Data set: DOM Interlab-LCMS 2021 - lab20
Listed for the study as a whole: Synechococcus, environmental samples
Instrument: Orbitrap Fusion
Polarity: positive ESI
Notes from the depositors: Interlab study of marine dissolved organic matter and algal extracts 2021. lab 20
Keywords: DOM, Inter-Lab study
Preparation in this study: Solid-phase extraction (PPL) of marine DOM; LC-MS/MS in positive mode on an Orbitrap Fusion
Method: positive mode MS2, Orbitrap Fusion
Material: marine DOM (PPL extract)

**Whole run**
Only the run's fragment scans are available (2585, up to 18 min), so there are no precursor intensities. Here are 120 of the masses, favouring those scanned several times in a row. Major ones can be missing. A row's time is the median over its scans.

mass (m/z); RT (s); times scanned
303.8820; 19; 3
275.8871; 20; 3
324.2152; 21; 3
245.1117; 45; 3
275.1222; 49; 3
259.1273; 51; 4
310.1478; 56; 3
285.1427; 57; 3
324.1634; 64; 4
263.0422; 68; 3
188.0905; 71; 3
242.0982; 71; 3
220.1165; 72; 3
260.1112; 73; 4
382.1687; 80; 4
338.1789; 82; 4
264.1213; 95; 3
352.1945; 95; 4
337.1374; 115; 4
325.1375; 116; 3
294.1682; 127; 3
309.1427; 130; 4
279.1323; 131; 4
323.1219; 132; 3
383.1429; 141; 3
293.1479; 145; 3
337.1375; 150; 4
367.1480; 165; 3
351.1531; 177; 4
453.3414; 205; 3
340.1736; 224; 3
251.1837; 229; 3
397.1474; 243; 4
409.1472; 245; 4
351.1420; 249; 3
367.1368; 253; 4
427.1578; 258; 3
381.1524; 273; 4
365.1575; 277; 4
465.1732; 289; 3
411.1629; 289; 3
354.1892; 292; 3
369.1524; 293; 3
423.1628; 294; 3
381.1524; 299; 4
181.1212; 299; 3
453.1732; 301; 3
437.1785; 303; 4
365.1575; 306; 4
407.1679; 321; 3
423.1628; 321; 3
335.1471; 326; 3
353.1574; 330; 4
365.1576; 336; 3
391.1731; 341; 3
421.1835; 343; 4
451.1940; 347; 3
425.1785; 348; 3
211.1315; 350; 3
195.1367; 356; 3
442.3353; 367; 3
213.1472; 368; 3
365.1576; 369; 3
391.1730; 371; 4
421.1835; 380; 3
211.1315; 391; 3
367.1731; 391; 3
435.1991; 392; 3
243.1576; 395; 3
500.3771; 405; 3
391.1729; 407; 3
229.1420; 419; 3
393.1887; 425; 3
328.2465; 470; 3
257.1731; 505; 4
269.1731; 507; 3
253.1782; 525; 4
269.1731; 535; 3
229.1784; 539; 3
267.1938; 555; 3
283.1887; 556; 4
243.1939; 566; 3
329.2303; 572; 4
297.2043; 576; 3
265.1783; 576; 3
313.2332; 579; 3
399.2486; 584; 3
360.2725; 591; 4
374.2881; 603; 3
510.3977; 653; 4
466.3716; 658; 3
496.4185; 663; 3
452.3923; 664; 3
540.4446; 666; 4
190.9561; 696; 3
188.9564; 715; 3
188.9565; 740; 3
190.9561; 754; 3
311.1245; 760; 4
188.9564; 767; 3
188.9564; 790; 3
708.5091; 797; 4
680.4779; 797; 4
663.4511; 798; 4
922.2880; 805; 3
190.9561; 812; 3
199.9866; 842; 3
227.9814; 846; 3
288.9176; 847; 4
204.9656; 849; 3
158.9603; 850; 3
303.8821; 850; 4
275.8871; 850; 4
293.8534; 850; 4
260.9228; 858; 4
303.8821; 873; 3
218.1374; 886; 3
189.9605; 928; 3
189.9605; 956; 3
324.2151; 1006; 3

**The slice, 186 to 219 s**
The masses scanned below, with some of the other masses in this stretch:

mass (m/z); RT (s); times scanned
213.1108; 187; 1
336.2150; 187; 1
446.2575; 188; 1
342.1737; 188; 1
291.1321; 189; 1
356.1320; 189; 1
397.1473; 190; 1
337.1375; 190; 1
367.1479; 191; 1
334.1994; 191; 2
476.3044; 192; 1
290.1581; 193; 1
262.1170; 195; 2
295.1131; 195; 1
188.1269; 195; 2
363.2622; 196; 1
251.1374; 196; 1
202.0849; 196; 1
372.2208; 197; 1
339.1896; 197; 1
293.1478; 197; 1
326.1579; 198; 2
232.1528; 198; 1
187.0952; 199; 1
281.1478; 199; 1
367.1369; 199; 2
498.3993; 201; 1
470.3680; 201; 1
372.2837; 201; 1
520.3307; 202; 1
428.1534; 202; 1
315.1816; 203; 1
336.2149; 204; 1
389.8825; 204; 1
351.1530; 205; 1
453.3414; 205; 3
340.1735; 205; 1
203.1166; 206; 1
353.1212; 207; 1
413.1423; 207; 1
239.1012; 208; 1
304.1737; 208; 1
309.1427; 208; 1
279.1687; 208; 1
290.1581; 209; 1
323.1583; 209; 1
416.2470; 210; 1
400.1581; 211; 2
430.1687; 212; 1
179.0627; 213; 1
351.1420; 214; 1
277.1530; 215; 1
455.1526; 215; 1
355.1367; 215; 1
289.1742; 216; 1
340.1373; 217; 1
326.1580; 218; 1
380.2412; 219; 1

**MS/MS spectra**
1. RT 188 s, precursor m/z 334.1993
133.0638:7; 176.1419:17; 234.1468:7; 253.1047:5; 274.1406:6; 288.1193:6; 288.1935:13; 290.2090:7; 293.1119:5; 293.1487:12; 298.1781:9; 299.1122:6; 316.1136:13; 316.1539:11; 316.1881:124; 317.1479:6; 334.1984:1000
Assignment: Ion C19H28NO4+, likely [M+H]+ of C19H27NO4; structure open. Estimated probability 0.87.
Peak assignments: m/z 334.1984 precursor | m/z 316.1881 C19H26NO3+ | m/z 298.1781 C19H24NO2+ | m/z 290.2090 C18H28NO2+ | m/z 288.1935 C18H26NO2+ | m/z 234.1468 C14H20NO2+ | m/z 176.1419 C12H18N+ | m/z 133.0638 C9H9O+

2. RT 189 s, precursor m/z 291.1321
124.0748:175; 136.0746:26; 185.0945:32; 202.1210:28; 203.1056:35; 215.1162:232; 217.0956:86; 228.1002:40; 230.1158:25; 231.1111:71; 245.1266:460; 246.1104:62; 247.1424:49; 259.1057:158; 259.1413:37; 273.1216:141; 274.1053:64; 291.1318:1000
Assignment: The ion is C15H19N2O4+. This scan alone may not settle the call. Estimated probability 0.97.
Peak assignments: m/z 291.1318 precursor | m/z 274.1053 C15H16NO4+ | m/z 273.1216 C15H17N2O3+ | m/z 259.1057 C14H15N2O3+ | m/z 247.1424 C14H19N2O2+ | m/z 246.1104 C14H16NO3+ | m/z 245.1266 C14H17N2O2+ | m/z 231.1111 C13H15N2O2+ | m/z 230.1158 C14H16NO2+ | m/z 228.1002 C14H14NO2+ | m/z 217.0956 C12H13N2O2+ | m/z 215.1162 C13H15N2O+ | m/z 203.1056 C13H15O2+ | m/z 202.1210 C13H16NO+ | m/z 185.0945 C13H13O+ | m/z 136.0746 C8H10NO+ | m/z 124.0748 C7H10NO+

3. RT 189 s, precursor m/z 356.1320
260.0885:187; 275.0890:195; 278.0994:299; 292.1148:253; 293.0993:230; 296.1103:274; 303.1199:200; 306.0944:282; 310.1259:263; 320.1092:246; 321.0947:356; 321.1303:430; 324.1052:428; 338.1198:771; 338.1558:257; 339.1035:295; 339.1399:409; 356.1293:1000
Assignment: The ion is C16H22NO8+.

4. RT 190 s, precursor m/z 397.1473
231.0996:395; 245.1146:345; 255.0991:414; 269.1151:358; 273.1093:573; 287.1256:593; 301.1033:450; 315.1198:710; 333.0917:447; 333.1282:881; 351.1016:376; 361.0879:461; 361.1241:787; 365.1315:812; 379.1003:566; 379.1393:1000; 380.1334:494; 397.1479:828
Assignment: Ion C19H25O9+, likely [M+H]+ of C19H24O9; structure open.

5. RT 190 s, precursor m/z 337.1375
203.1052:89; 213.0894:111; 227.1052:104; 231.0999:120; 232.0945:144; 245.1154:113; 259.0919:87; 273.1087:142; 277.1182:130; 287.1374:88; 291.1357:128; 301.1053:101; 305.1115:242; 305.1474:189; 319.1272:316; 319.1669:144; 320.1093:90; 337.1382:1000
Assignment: Tentative composition C16H21N2O6+. Estimated probability 0.76.
Peak assignments: m/z 337.1382 precursor | m/z 319.1272 C16H19N2O5+ | m/z 305.1115 C15H17N2O5+ | m/z 245.1154 C15H17O3+ | m/z 232.0945 C13H14NO3+ | m/z 231.0999 C14H15O3+ | m/z 227.1052 C15H15O2+ | m/z 213.0894 C14H13O2+ | m/z 203.1052 C13H15O2+

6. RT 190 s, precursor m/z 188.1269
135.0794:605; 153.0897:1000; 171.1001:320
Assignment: Ion C9H18NO3+, likely [M+NH4]+ of C9H14O3; structure open. Estimated probability 0.94.
Chance of each structure for C9H14O3 [M+NH4]+: 5-(4-oxopentyl)oxolan-2-one, CC(=O)CCCC1CCC(=O)O1 0.22 | 6-(3-oxobutyl)oxan-2-one, CC(=O)CCC1CCCC(=O)O1 0.04 | not listed 0.74
Peak assignments: m/z 171.1001 C9H15O3+ | m/z 153.0897 C9H13O2+ | m/z 135.0794 C9H11O+

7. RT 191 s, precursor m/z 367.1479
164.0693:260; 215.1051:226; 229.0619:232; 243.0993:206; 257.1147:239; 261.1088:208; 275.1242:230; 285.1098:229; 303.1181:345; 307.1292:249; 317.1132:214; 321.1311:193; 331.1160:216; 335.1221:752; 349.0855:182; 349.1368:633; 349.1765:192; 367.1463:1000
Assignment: Ion C17H23N2O7+, likely [M+H]+ of C17H22N2O7; structure open. Estimated probability 0.79.
Peak assignments: m/z 367.1463 precursor | m/z 349.1368 C17H21N2O6+ | m/z 335.1221 C16H19N2O6+ | m/z 257.1147 C16H17O3+ | m/z 243.0993 C15H15O3+ | m/z 215.1051 C14H15O2+ | m/z 164.0693 C9H10NO2+

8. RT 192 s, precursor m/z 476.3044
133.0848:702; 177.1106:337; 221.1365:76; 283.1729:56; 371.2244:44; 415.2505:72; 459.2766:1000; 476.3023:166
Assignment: [M+NH4]+ of C20H42O11, probably decaethylene glycol, OCCOCCOCCOCCOCCOCCOCCOCCOCCOCCO. Estimated probability 0.85.
Chance of each structure for C20H42O11 [M+NH4]+: decaethylene glycol, OCCOCCOCCOCCOCCOCCOCCOCCOCCOCCO 0.85 | not listed 0.15
Peak assignments: m/z 476.3023 precursor | m/z 459.2766 C20H43O11+ | m/z 415.2505 C18H39O10+ from *OCCOCCOCCOCCOCCOCCOCCOCCOCCO | m/z 371.2244 C16H35O9+ from *OCCOCCOCCOCCOCCOCCOCCOCCO | m/z 283.1729 C12H27O7+ from *OCCOCCOCCOCCOCCOCCO | m/z 221.1365 C10H21O5+ from *CCOCCOCCOCCOCCO | m/z 177.1106 C8H17O4+ from *CCOCCOCCOCCO | m/z 133.0848 C6H13O3+ from *CCOCCOCCO

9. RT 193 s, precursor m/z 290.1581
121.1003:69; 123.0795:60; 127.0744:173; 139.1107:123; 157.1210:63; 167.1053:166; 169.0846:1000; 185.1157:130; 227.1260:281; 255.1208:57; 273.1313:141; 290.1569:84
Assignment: Ion C13H24NO6+, likely [M+NH4]+ of C13H20O6; structure open. Estimated probability 0.90.
Chance of each structure for C13H20O6 [M+NH4]+: 6,8-dioxotridecanedioic acid, O=C(O)CCCCC(=O)CC(=O)CCCCC(=O)O 0.05 | CCC1CC(=O)OC(C)CC(=O)OC(C)CC(=O)O1 0.03 | CC(C)(CC(=O)CC(=O)CC(C)(C)C(=O)O)C(=O)O (in silico) 0.03 | not listed 0.89
Peak assignments: m/z 290.1569 precursor | m/z 273.1313 C13H21O6+ | m/z 255.1208 C13H19O5+ | m/z 227.1260 C12H19O4+ | m/z 185.1157 C10H17O3+ | m/z 169.0846 C9H13O3+ | m/z 167.1053 C10H15O2+ | m/z 157.1210 C9H17O2+ | m/z 139.1107 C9H15O+ | m/z 127.0744 C7H11O2+ | m/z 123.0795 C8H11O+ | m/z 121.1003 C9H13+

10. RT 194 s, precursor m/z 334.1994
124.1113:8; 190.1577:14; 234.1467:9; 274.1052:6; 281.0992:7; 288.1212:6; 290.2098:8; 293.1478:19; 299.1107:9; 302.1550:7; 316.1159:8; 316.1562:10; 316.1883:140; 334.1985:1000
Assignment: Ion C19H28NO4+, likely [M+H]+ of C19H27NO4; structure open. Estimated probability 0.87.
Peak assignments: m/z 334.1985 precursor | m/z 316.1883 C19H26NO3+ | m/z 290.2098 C18H28NO2+ | m/z 234.1467 C14H20NO2+ | m/z 190.1577 C13H20N+ | m/z 124.1113 C8H14N+

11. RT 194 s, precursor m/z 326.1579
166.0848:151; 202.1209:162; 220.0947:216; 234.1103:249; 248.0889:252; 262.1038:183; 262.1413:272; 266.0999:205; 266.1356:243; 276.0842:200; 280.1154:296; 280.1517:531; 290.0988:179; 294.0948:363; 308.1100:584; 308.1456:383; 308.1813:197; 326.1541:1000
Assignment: Precursor loses CH2O2 to 280.1517, C2H6O to 280.1154, C2H4O2 to 266.1356, CH2O2 + H2O to 262.1413. No formula scored well. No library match.

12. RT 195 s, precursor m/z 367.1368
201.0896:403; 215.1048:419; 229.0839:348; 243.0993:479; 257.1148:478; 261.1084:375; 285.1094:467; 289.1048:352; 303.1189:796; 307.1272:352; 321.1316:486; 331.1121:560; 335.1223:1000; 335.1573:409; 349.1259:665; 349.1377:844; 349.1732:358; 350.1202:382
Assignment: Ion C18H23O8+, likely [M+H]+ of C18H22O8; structure open. Estimated probability 0.89.
Peak assignments: m/z 349.1259 C18H21O7+ | m/z 321.1316 C17H21O6+ | m/z 289.1048 C16H17O5+ | m/z 285.1094 C17H17O4+ | m/z 257.1148 C16H17O3+ | m/z 243.0993 C15H15O3+ | m/z 229.0839 C14H13O3+ | m/z 215.1048 C14H15O2+ | m/z 201.0896 C13H13O2+

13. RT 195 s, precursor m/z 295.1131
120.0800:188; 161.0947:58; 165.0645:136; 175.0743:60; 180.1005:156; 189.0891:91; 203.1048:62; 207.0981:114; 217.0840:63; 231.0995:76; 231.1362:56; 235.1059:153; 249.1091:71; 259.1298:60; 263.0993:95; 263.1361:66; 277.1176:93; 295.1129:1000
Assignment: Appears at about the same time as scan 9, and together they fit one molecule, C13H20O6, as [M+NH4]+ there and [M+Na]+ here. Going by this scan only: No formula scored well. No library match.

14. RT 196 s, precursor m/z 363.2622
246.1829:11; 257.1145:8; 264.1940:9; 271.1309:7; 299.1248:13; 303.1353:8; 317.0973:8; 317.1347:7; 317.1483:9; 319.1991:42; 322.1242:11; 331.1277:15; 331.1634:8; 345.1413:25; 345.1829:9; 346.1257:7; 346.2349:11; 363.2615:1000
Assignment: Precursor loses NH3 to 346.2349. No formula scored well. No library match.

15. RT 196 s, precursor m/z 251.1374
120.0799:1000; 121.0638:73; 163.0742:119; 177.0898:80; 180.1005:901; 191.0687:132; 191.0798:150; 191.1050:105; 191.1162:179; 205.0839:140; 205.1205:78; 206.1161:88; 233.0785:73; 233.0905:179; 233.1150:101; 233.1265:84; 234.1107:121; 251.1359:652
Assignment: The ion is C13H19N2O3+. Estimated probability 1.00. Likely class: Carboxylic acids and derivatives.
Peak assignments: m/z 251.1359 precursor | m/z 234.1107 C13H16NO3+ | m/z 233.1265 C13H17N2O2+ | m/z 206.1161 C12H16NO2+ | m/z 205.0839 C12H13O3+ | m/z 191.1162 C11H15N2O+ | m/z 191.1050 C12H15O2+ | m/z 191.0798 C10H11N2O2+ | m/z 191.0687 C11H11O3+ | m/z 180.1005 C10H14NO2+ | m/z 177.0898 C11H13O2+ | m/z 163.0742 C10H11O2+ | m/z 121.0638 C8H9O+ | m/z 120.0799 C8H10N+

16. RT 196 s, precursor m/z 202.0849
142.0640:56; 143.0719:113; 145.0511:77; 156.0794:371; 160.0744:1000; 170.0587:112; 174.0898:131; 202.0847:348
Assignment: The ion is C12H12NO2+. Estimated probability 1.00.
Peak assignments: m/z 202.0847 precursor | m/z 174.0898 C11H12NO+ | m/z 170.0587 C11H8NO+ | m/z 160.0744 C10H10NO+ | m/z 156.0794 C11H10N+ | m/z 143.0719 C10H9N+• | m/z 142.0640 C10H8N+

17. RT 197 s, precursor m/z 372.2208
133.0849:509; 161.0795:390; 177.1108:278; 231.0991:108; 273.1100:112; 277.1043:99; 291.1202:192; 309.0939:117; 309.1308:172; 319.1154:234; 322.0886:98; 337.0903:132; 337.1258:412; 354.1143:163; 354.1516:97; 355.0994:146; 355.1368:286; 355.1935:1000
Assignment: Precursor loses NH3 to 355.1935. By mass alone: 161.0795 C7H13O4+, 133.0849 C6H13O3+. Possible markers: 133.0849 (polyethylene glycol unit). No formula scored well. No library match.

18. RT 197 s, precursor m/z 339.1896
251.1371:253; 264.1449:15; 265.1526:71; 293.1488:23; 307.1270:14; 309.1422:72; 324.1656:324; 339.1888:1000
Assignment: Tentative composition C17H27N2O5+. This scan alone may not settle the call. Estimated probability 0.77.
Peak assignments: m/z 339.1888 precursor | m/z 324.1656 C16H24N2O5+• | m/z 309.1422 C15H21N2O5+ | m/z 265.1526 C14H21N2O3+ | m/z 251.1371 C13H19N2O3+

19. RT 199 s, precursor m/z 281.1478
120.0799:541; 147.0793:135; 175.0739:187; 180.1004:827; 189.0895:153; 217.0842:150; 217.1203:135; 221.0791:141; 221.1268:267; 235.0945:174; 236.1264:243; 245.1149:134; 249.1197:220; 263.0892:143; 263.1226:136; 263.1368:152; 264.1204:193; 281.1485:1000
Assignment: Tentative composition C14H21N2O4+. This spectrum alone may not be enough to confirm it. Estimated probability 0.69.
Peak assignments: m/z 281.1485 precursor | m/z 264.1204 C14H18NO4+ | m/z 263.1368 C14H19N2O3+ | m/z 236.1264 C13H18NO3+ | m/z 235.0945 C13H15O4+ | m/z 221.1268 C12H17N2O2+ | m/z 221.0791 C12H13O4+ | m/z 217.0842 C13H13O3+ | m/z 189.0895 C12H13O2+ | m/z 180.1004 C10H14NO2+ | m/z 175.0739 C11H11O2+ | m/z 147.0793 C10H11O+ | m/z 120.0799 C8H10N+

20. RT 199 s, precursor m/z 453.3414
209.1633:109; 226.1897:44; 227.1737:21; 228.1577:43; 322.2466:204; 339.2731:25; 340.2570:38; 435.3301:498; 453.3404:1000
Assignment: [M+H]+ of C24H44N4O4; best candidate, uncertain: O=C1CCCCCNC(=O)CCCCCNC(=O)CCCCCNC(=O)CCCCCN1. Estimated probability 0.64.
Chance of each structure for C24H44N4O4 [M+H]+: O=C1CCCCCNC(=O)CCCCCNC(=O)CCCCCNC(=O)CCCCCN1 0.64 | not listed 0.36
Peak assignments: m/z 453.3404 precursor | m/z 435.3301 C24H43N4O3+ | m/z 340.2570 C18H34N3O3+ | m/z 339.2731 C18H35N4O2+ | m/z 322.2466 C18H32N3O2+ | m/z 228.1577 C12H22NO3+ | m/z 227.1737 C12H23N2O2+ | m/z 226.1897 C12H24N3O+ | m/z 209.1633 C12H21N2O+

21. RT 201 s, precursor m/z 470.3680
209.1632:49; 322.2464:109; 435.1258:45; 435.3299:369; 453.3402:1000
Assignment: Elutes with scan 20, and together they fit one molecule, C24H44N4O4, as [M+H]+ there and [M+NH4]+ here. [M+NH4]+ of C24H44N4O4; best candidate, uncertain: O=C1CCCCCNC(=O)CCCCCNC(=O)CCCCCNC(=O)CCCCCN1. This scan alone may not settle the call. Estimated probability 0.55.
Chance of each structure for C24H44N4O4 [M+NH4]+: O=C1CCCCCNC(=O)CCCCCNC(=O)CCCCCNC(=O)CCCCCN1 0.55 | not listed 0.45
Peak assignments: m/z 453.3402 C24H45N4O4+ | m/z 435.3299 C24H43N4O3+ | m/z 322.2464 C18H32N3O2+ | m/z 209.1632 C12H21N2O+

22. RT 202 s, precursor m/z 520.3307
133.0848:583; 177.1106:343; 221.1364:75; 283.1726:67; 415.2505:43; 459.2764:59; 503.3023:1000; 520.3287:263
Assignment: [M+NH4]+ of C22H46O12, probably undecaethylene glycol, OCCOCCOCCOCCOCCOCCOCCOCCOCCOCCOCCO. Estimated probability 0.83.
Chance of each structure for C22H46O12 [M+NH4]+: undecaethylene glycol, OCCOCCOCCOCCOCCOCCOCCOCCOCCOCCOCCO 0.83 | not listed 0.17
Peak assignments: m/z 520.3287 precursor | m/z 503.3023 C22H47O12+ | m/z 459.2764 C20H43O11+ from *OCCOCCOCCOCCOCCOCCOCCOCCOCCOCCO | m/z 415.2505 C18H39O10+ from *OCCOCCOCCOCCOCCOCCOCCOCCOCCO | m/z 283.1726 C12H27O7+ from *OCCOCCOCCOCCOCCOCCO | m/z 221.1364 C10H21O5+ from *CCOCCOCCOCCOCCO | m/z 177.1106 C8H17O4+ from *CCOCCOCCOCCO | m/z 133.0848 C6H13O3+ from *CCOCCOCCO

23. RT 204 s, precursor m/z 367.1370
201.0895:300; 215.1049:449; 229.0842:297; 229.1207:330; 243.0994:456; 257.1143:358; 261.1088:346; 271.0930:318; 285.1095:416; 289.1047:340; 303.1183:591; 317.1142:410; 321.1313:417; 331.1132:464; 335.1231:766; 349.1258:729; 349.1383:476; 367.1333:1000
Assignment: Ion C18H23O8+, likely [M+H]+ of C18H22O8; structure open. Estimated probability 0.88.
Peak assignments: m/z 367.1333 precursor | m/z 349.1258 C18H21O7+ | m/z 321.1313 C17H21O6+ | m/z 289.1047 C16H17O5+ | m/z 285.1095 C17H17O4+ | m/z 257.1143 C16H17O3+ | m/z 243.0994 C15H15O3+ | m/z 229.1207 C15H17O2+ | m/z 229.0842 C14H13O3+ | m/z 215.1049 C14H15O2+ | m/z 201.0895 C13H13O2+

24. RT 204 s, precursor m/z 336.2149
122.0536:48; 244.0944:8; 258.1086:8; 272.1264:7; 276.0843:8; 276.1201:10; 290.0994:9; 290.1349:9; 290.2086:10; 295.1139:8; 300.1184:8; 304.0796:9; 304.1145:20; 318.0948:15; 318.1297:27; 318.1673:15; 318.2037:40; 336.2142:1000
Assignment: Tentative composition C19H30NO4+. This scan alone may not settle the call.

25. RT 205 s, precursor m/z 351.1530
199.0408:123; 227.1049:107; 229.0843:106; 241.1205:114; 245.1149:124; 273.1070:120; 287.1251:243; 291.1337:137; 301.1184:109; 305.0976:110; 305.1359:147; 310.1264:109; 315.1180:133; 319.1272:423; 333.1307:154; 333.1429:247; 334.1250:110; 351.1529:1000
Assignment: Tentative composition C17H23N2O6+. Estimated probability 0.75.
Peak assignments: m/z 351.1529 precursor | m/z 334.1250 C17H20NO6+ | m/z 333.1429 C17H21N2O5+ | m/z 319.1272 C16H19N2O5+ | m/z 310.1264 C15H20NO6+ | m/z 245.1149 C15H17O3+ | m/z 241.1205 C16H17O2+ | m/z 229.0843 C14H13O3+ | m/z 227.1049 C15H15O2+

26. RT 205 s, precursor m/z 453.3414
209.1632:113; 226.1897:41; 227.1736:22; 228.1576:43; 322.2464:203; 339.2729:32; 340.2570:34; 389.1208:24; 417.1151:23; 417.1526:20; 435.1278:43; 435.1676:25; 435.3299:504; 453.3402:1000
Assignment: Ion C24H45N4O4+, likely [M+H]+ of C24H44N4O4; structure open. Estimated probability 0.74.
Chance of each structure for C24H44N4O4 [M+H]+: O=C1CCCCCNC(=O)CCCCCNC(=O)CCCCCNC(=O)CCCCCN1 0.34 | CC1CCCC(=O)NCCCCCC(=O)NCCCCCC(=O)NCCCCCC(=O)N1 (in silico) 0.05 | not listed 0.61
Peak assignments: m/z 453.3402 precursor | m/z 435.3299 C24H43N4O3+ | m/z 340.2570 C18H34N3O3+ | m/z 339.2729 C18H35N4O2+ | m/z 322.2464 C18H32N3O2+ | m/z 228.1576 C12H22NO3+ | m/z 227.1736 C12H23N2O2+ | m/z 226.1897 C12H24N3O+ | m/z 209.1632 C12H21N2O+

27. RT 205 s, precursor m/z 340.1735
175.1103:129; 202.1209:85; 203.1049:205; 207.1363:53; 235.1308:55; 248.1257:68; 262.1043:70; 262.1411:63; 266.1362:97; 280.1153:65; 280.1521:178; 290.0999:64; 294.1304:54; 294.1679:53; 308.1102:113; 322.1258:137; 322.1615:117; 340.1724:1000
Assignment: The ion is C17H26NO6+. Estimated probability 1.00.
Peak assignments: m/z 340.1724 precursor | m/z 322.1615 C17H24NO5+ | m/z 294.1679 C16H24NO4+ | m/z 294.1304 C15H20NO5+ | m/z 280.1521 C15H22NO4+ | m/z 280.1153 C14H18NO5+ | m/z 266.1362 C14H20NO4+ | m/z 262.1411 C15H20NO3+ | m/z 262.1043 C14H16NO4+ | m/z 248.1257 C14H18NO3+ | m/z 235.1308 C14H19O3+ | m/z 207.1363 C13H19O2+ | m/z 203.1049 C13H15O2+ | m/z 202.1209 C13H16NO+ | m/z 175.1103 C12H15O+

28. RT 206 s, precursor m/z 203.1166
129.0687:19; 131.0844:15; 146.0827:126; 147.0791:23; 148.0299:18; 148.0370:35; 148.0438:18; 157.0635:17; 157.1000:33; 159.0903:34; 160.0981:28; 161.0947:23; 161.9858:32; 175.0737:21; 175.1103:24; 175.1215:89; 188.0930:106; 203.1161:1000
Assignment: The ion is C12H15N2O+. Estimated probability 0.98.
Peak assignments: m/z 203.1161 precursor | m/z 188.0930 C11H12N2O+• | m/z 175.1215 C11H15N2+ | m/z 161.0947 C11H13O+ | m/z 160.0981 C10H12N2+• | m/z 159.0903 C10H11N2+ | m/z 157.0635 C11H9O+ | m/z 147.0791 C10H11O+ | m/z 146.0827 C9H10N2+• | m/z 131.0844 C10H11+ | m/z 129.0687 C10H9+

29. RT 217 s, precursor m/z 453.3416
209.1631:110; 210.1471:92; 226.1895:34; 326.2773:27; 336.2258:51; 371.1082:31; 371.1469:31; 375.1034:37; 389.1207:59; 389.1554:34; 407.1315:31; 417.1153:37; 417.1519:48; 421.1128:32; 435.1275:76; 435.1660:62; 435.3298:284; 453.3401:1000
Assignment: Tentative composition C24H45N4O4+. This scan alone may not settle the call. Estimated probability 0.85.
Peak assignments: m/z 453.3401 precursor | m/z 435.3298 C24H43N4O3+ | m/z 336.2258 C18H30N3O3+ | m/z 326.2773 C18H36N3O2+ | m/z 226.1895 C12H24N3O+ | m/z 210.1471 C12H20NO2+ | m/z 209.1631 C12H21N2O+

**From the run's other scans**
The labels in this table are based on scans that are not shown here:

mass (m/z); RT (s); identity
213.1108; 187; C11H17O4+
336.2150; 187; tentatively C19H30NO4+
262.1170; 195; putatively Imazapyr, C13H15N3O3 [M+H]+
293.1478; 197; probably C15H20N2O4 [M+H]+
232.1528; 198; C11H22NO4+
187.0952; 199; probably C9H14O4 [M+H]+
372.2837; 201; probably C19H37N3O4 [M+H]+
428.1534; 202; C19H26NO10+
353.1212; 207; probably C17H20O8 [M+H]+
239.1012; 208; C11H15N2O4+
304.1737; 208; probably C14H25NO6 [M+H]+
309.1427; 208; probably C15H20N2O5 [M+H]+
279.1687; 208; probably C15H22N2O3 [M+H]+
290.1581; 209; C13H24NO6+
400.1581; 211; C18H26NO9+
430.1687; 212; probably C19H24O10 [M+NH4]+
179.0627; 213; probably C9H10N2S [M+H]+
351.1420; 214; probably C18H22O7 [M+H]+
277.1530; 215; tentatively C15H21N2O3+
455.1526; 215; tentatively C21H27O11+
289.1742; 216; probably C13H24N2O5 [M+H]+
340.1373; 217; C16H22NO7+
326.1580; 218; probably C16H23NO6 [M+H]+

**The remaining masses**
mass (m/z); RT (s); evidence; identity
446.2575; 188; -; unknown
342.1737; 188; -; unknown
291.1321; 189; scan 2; probably C15H19N2O4+
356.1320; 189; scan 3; probably C16H22NO8+
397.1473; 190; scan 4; probably C19H24O9 [M+H]+
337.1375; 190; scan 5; tentatively C16H21N2O6+
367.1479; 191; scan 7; probably C17H22N2O7 [M+H]+
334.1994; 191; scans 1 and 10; probably C19H27NO4 [M+H]+
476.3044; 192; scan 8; likely decaethylene glycol, C20H42O11 [M+NH4]+, usually a lab contaminant
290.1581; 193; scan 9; probably C13H20O6 [M+NH4]+
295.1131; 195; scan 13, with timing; probably [M+Na]+ of the molecule that gives 290.1581 (C13H20O6)
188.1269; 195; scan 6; probably C9H14O3 [M+NH4]+
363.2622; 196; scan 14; unknown
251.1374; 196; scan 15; C13H19N2O3+
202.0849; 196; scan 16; C12H12NO2+
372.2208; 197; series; probably a PEG-type polymer or detergent, in a series with steps of C2H4O
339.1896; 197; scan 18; tentatively C17H27N2O5+
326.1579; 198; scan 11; unknown
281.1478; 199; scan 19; tentatively C14H21N2O4+
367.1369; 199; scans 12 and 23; probably C18H22O8 [M+H]+
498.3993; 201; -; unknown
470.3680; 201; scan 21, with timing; probably [M+NH4]+ of the molecule that gives 453.3414 (tentatively O=C1CCCCCNC(=O)CCCCCNC(=O)CCCCCNC(=O)CCCCCN1), usually a lab contaminant
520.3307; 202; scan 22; likely undecaethylene glycol, C22H46O12 [M+NH4]+, usually a lab contaminant
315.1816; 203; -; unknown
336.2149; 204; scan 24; tentatively C19H30NO4+
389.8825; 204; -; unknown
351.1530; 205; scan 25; tentatively C17H23N2O6+
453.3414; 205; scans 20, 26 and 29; tentatively O=C1CCCCCNC(=O)CCCCCNC(=O)CCCCCNC(=O)CCCCCN1, C24H44N4O4 [M+H]+, usually a lab contaminant
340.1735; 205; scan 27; C17H26NO6+
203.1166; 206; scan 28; C12H15N2O+
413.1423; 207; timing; probably [M+H]+ of the molecule that gives 430.1687 (C19H24O10)
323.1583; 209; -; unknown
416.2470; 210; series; probably a PEG-type polymer or detergent, in a series with steps of C2H4O
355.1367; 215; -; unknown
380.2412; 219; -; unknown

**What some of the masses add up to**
- At 193 s, 2 masses probably come from one molecule, C13H20O6: 290.1581 [M+NH4]+ and 295.1131 [M+Na]+.
- At 205 s, 2 masses probably come from one molecule, tentatively O=C1CCCCCNC(=O)CCCCCNC(=O)CCCCCNC(=O)CCCCCN1 (C24H44N4O4), usually a lab contaminant: 453.3414 [M+H]+ and 470.3680 [M+NH4]+.
- At 212 s, 2 masses probably come from one molecule, C19H24O10: 430.1687 [M+NH4]+ and 413.1423 [M+H]+.